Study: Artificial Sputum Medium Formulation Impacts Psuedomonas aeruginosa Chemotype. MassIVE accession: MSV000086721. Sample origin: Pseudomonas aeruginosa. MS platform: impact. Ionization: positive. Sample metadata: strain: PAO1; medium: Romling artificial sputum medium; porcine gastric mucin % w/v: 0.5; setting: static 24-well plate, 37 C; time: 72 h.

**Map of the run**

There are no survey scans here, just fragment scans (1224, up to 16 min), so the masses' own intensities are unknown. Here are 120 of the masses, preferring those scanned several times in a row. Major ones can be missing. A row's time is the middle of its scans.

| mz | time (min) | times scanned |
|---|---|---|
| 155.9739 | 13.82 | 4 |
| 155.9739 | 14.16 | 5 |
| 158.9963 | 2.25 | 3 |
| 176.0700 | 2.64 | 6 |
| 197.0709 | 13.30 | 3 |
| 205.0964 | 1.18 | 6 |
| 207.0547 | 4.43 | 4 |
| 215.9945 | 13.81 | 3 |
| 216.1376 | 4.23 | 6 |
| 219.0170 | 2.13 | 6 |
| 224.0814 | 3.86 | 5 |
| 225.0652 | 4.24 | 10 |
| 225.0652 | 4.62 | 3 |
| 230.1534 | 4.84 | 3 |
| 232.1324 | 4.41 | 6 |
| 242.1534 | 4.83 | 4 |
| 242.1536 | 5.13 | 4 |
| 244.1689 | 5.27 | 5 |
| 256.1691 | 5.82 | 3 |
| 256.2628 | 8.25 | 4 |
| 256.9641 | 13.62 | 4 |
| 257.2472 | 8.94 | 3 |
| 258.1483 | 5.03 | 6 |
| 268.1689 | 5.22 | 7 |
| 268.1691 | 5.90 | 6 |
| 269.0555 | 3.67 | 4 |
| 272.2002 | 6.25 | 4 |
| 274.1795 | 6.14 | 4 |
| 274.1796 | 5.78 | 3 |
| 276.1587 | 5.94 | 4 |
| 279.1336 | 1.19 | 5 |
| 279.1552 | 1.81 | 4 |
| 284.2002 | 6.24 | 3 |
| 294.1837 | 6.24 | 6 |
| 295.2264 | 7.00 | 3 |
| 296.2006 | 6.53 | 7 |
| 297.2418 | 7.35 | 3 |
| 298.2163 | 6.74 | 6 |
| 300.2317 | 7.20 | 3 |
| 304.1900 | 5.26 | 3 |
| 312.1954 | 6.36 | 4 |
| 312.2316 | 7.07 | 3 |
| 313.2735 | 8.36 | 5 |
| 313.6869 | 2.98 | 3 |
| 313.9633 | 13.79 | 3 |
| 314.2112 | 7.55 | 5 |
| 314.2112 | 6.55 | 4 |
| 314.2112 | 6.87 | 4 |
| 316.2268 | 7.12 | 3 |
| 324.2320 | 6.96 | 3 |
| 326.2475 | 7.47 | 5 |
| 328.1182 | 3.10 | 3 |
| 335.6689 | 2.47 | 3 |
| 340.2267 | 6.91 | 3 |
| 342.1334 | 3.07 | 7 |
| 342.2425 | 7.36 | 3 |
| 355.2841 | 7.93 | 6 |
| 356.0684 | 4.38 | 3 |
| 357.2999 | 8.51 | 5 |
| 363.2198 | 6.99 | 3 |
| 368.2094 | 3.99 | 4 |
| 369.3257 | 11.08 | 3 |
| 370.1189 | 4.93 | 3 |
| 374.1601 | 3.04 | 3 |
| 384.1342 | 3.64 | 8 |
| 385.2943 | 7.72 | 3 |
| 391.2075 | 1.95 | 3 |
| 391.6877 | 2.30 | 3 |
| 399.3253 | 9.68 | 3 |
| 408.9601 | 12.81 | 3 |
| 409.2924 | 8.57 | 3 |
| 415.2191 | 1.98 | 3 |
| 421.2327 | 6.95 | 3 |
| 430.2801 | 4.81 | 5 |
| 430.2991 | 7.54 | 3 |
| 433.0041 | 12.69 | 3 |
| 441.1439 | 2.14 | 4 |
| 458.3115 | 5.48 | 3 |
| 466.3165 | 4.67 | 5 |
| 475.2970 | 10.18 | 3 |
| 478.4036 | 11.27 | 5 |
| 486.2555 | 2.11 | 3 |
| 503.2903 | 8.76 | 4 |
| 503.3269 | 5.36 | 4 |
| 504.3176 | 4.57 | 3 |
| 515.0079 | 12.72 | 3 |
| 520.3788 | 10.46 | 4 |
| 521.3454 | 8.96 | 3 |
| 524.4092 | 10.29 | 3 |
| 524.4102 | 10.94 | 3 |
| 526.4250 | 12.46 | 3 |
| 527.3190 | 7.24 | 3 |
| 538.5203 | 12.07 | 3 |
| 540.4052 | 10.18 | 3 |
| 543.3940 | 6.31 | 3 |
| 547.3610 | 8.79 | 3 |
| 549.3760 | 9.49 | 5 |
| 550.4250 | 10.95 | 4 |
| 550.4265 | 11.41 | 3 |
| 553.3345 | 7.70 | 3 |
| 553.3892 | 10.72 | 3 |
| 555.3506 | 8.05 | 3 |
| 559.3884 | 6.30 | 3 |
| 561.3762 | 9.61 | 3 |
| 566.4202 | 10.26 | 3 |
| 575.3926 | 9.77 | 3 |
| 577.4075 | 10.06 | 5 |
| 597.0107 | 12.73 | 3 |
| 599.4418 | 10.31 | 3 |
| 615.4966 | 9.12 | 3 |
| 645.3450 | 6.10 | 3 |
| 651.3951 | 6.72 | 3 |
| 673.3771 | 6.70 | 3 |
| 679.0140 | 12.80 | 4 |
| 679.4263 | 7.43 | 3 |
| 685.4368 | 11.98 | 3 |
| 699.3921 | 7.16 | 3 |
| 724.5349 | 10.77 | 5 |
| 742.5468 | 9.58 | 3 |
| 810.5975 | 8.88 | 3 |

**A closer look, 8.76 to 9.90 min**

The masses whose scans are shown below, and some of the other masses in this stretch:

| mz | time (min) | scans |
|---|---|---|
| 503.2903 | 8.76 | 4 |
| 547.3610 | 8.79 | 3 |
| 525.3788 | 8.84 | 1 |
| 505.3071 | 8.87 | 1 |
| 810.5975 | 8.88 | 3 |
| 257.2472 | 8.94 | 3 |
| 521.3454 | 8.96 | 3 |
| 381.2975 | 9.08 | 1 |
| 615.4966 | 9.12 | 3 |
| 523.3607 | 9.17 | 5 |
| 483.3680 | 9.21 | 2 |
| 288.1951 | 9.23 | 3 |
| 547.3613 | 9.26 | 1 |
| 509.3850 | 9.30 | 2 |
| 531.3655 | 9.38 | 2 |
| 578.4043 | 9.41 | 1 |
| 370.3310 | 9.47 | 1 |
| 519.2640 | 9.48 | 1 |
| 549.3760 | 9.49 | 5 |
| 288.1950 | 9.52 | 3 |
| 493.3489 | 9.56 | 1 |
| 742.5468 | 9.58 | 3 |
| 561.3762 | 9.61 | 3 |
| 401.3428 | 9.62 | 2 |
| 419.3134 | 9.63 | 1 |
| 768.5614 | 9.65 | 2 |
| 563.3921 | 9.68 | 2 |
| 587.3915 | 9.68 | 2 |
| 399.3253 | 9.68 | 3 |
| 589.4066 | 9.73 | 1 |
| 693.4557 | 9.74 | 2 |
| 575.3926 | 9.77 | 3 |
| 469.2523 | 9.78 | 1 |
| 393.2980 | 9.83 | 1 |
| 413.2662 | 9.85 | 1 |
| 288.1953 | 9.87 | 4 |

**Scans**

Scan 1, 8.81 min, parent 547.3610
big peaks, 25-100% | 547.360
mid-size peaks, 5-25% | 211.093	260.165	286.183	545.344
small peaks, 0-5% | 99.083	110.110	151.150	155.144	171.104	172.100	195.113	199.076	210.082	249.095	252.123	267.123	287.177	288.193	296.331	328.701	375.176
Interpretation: Tentative composition C30H52NaO7+. This ion alone may not settle the call.

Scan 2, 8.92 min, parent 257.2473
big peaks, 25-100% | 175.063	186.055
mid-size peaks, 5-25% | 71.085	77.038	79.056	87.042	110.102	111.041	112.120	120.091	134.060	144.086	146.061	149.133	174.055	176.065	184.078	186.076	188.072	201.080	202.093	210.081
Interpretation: Tentative composition C16H33O2+. This scan alone may not settle the call. Much of the strong signal is not assigned to this ion.

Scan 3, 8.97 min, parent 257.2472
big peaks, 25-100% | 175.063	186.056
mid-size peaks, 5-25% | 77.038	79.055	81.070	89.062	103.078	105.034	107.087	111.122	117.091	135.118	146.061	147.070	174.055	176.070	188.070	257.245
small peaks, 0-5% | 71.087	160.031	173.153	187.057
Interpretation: Tentative composition C16H33O2+. This scan alone may not settle the call. Much of the strong signal is not assigned to this ion.

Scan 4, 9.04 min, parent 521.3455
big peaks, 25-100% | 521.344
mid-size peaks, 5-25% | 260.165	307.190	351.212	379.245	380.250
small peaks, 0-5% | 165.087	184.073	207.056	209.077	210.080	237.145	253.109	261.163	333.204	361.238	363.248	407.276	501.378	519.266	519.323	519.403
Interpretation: Tentative composition C30H49O7+. The call may need more than this one scan.

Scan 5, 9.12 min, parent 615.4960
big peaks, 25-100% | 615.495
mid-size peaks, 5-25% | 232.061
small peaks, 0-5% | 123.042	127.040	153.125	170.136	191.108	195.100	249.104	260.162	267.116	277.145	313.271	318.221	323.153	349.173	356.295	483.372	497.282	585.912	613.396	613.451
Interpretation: Low-mass fragments fit 127.040 C6H7O3+.

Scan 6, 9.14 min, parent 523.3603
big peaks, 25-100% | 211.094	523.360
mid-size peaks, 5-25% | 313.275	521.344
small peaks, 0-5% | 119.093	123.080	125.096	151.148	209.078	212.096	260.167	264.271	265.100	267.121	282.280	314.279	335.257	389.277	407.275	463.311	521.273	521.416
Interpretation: Tentative composition C28H52NaO7+.
Peak formulas, by exact mass:
m/z 523.360 C28H52NaO7+ precursor
m/z 407.275 C22H40NaO5+
m/z 313.275 C19H37O3+
m/z 211.094 C9H16NaO4+
m/z 209.078 C9H14NaO4+
m/z 151.148 C11H19+
m/z 125.096 C8H13O+
m/z 123.080 C8H11O+

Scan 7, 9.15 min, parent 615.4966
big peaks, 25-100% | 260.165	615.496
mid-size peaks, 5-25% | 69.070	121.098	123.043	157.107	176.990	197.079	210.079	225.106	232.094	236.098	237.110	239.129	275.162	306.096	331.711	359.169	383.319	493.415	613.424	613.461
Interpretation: Low-mass fragments fit 157.107 C6H13N4O+, 69.070 C5H9+.

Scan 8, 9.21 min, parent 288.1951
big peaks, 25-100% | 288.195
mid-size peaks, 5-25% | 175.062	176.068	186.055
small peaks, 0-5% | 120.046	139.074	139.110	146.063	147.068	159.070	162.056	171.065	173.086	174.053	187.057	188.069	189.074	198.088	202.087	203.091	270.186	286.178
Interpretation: Ion formula C18H26NO2+; adduct and structure open. This scan alone may not settle the call.
Peak formulas, by exact mass:
m/z 288.195 C18H26NO2+ precursor
m/z 175.062 C10H9NO2+•
m/z 147.068 C9H9NO+•

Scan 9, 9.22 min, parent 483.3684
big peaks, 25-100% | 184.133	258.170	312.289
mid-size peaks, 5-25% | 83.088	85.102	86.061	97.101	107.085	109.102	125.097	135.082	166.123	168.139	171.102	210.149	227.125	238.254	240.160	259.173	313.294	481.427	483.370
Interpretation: Low-mass fragments fit 171.102 C9H15O3+, 166.123 C10H16NO+, 125.097 C8H13O+, 107.085 C8H11+, 97.101 C7H13+.

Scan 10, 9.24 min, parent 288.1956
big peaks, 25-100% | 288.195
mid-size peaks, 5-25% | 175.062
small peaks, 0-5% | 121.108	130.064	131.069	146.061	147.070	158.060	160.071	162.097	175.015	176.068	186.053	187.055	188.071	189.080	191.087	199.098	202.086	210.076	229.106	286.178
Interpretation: Ion formula C18H26NO2+; adduct and structure open. This scan alone may not settle the call.
Peak formulas, by exact mass:
m/z 288.195 C18H26NO2+ precursor
m/z 188.071 C11H10NO2+
m/z 175.062 C10H9NO2+•
m/z 146.061 C9H8NO+

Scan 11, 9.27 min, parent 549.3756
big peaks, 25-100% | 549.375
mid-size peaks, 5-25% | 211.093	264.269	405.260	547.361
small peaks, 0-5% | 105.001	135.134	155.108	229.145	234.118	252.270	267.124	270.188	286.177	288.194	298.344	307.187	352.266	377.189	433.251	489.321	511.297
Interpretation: Tentative composition C32H53O7+. This scan alone may not settle the call.

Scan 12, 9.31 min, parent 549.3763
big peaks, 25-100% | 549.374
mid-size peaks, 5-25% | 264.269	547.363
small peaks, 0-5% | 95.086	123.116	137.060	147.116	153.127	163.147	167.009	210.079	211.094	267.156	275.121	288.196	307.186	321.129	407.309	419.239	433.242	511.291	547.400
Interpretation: Low-mass fragments fit 163.147 C12H19+, 147.116 C11H15+, 137.060 C8H9O2+, 123.116 C9H15+, 95.086 C7H11+.

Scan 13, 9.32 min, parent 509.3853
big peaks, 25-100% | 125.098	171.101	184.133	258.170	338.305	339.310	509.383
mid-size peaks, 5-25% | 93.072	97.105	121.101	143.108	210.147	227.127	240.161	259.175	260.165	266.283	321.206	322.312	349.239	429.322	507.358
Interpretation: Low-mass fragments fit 121.101 C9H13+.

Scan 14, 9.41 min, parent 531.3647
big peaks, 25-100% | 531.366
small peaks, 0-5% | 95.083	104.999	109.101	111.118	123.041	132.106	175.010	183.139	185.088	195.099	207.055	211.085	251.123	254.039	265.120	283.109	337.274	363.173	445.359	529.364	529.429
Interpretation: Tentative composition C30H52NaO6+.

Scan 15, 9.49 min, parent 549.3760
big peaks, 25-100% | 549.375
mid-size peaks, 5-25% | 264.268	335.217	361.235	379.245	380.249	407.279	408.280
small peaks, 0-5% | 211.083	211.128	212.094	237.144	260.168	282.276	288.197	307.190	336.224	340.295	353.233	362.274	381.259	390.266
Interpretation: Tentative composition C32H53O7+. This scan alone may not settle the call.

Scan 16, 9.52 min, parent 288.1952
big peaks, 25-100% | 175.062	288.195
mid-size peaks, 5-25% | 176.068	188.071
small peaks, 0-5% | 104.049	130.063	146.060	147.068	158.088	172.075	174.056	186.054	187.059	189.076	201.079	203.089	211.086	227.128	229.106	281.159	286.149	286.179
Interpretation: Ion formula C18H26NO2+; adduct and structure open. Class: Quinolines and derivatives. This scan alone may not settle the call.
Peak formulas, by exact mass:
m/z 288.195 C18H26NO2+ precursor
m/z 188.071 C11H10NO2+
m/z 175.062 C10H9NO2+•
m/z 174.056 C10H8NO2+
m/z 172.075 C11H10NO+
m/z 146.060 C9H8NO+
m/z 104.049 C7H6N+

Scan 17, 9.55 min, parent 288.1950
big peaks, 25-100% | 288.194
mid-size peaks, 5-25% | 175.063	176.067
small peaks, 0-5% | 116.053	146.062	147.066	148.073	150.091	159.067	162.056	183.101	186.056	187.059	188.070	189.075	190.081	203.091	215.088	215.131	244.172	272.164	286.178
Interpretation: Ion formula C18H26NO2+; adduct and structure open. This scan alone may not settle the call.
Peak formulas, by exact mass:
m/z 288.194 C18H26NO2+ precursor
m/z 272.164 C17H22NO2+ (loss of CH4)
m/z 188.070 C11H10NO2+
m/z 175.063 C10H9NO2+•

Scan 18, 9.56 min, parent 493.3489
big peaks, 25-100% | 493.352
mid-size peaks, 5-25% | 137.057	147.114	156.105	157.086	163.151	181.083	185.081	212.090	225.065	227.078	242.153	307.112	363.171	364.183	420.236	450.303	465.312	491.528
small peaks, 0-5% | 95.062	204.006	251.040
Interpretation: Low-mass fragments fit 157.086 C8H13O3+.

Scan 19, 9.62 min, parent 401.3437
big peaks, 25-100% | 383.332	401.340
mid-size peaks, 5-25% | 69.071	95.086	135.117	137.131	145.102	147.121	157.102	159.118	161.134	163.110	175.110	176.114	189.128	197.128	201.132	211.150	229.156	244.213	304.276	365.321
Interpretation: Tentative formulas, best first: C24H49O2S+, score 0.09. Low-mass fragments fit 159.118 C12H15+, 145.102 C11H13+, 135.117 C10H15+, 95.086 C7H11+.

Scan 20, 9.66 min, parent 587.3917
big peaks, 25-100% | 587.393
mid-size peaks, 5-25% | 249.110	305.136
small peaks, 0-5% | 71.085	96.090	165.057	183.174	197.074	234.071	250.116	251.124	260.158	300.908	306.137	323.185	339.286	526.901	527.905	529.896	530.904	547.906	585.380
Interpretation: Tentative composition C33H56NaO7+.
Peak formulas, by exact mass:
m/z 587.393 C33H56NaO7+ precursor
m/z 339.286 C19H40NaO3+
m/z 323.185 C18H27O5+
m/z 251.124 C12H20NaO4+
m/z 183.174 C12H23O+
m/z 71.085 C5H11+

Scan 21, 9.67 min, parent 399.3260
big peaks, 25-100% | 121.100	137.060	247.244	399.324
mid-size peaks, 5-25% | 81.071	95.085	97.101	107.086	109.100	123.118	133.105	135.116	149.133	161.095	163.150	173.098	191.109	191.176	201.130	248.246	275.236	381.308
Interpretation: Ion formula C27H43O2+; adduct and structure open. This scan alone may not settle the call.

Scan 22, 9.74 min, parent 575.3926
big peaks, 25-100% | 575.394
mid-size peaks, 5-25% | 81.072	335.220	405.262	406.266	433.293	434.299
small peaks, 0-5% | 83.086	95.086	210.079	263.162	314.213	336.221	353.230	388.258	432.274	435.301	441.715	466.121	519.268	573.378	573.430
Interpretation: Low-mass fragments fit 95.086 C7H11+, 83.086 C6H11+.

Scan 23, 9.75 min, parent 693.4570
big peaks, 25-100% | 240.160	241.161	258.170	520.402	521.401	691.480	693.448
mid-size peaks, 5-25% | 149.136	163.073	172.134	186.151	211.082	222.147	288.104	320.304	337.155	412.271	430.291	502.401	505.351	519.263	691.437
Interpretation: Ion formula C37H66NaO10+; adduct and structure open. This scan alone may not settle the call.

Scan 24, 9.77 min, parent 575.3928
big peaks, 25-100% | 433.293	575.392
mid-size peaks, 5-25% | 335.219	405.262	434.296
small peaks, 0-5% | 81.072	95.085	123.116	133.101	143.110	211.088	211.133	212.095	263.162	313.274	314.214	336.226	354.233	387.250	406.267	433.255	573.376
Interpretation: Low-mass fragments fit 133.101 C10H13+, 123.116 C9H15+, 95.085 C7H11+.

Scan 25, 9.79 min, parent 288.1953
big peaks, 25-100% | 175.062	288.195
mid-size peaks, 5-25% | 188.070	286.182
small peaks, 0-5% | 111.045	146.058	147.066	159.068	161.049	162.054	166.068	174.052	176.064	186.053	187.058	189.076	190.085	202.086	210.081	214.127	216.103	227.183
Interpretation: Ion formula C18H26NO2+; adduct and structure open. This scan alone may not settle the call.
Peak formulas, by exact mass:
m/z 288.195 C18H26NO2+ precursor
m/z 216.103 C13H14NO2+ (loss of C5H12)
m/z 202.086 C12H12NO2+ (loss of C6H14)
m/z 188.070 C11H10NO2+
m/z 175.062 C10H9NO2+•
m/z 162.054 C9H8NO2+

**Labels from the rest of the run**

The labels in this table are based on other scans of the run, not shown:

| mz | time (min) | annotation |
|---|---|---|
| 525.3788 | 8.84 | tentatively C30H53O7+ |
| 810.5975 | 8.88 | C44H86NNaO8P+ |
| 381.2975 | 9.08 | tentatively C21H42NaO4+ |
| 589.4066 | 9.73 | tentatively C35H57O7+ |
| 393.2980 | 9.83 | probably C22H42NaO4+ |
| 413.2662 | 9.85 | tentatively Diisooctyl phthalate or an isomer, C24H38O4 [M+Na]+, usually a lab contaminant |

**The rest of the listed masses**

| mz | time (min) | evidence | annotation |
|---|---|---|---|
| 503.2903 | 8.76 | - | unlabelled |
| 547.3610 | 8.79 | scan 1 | tentatively C30H52NaO7+ |
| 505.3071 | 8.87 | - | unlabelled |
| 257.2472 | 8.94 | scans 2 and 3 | tentatively C16H33O2+ (the spectrum may be mixed) |
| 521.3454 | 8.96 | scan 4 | tentatively C30H49O7+ |
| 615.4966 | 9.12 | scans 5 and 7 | unlabelled |
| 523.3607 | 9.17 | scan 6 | tentatively C28H52NaO7+ |
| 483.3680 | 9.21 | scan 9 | unlabelled |
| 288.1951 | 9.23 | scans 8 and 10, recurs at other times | probably C18H26NO2+ (perhaps background, or a peak's tail) |
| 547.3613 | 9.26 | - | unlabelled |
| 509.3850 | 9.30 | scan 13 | unlabelled |
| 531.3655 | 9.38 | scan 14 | tentatively C30H52NaO6+ |
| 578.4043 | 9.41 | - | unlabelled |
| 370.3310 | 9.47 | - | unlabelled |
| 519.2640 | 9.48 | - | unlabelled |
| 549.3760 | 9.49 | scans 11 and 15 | tentatively C32H53O7+ |
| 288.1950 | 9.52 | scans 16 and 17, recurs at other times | probably C18H26NO2+ (perhaps background, or a peak's tail) |
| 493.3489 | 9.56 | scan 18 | unlabelled |
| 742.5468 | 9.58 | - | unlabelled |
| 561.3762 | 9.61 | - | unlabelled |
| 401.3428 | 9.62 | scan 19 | unlabelled |
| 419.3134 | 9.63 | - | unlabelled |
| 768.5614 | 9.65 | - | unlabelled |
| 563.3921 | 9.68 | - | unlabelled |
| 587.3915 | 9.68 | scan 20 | tentatively C33H56NaO7+ |
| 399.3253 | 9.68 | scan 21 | probably C27H43O2+ |
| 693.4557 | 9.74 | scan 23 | probably C37H66NaO10+ |
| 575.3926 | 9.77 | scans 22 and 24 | unlabelled |
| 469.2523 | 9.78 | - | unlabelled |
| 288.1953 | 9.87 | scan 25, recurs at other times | probably C18H26NO2+ (perhaps background, or a peak's tail) |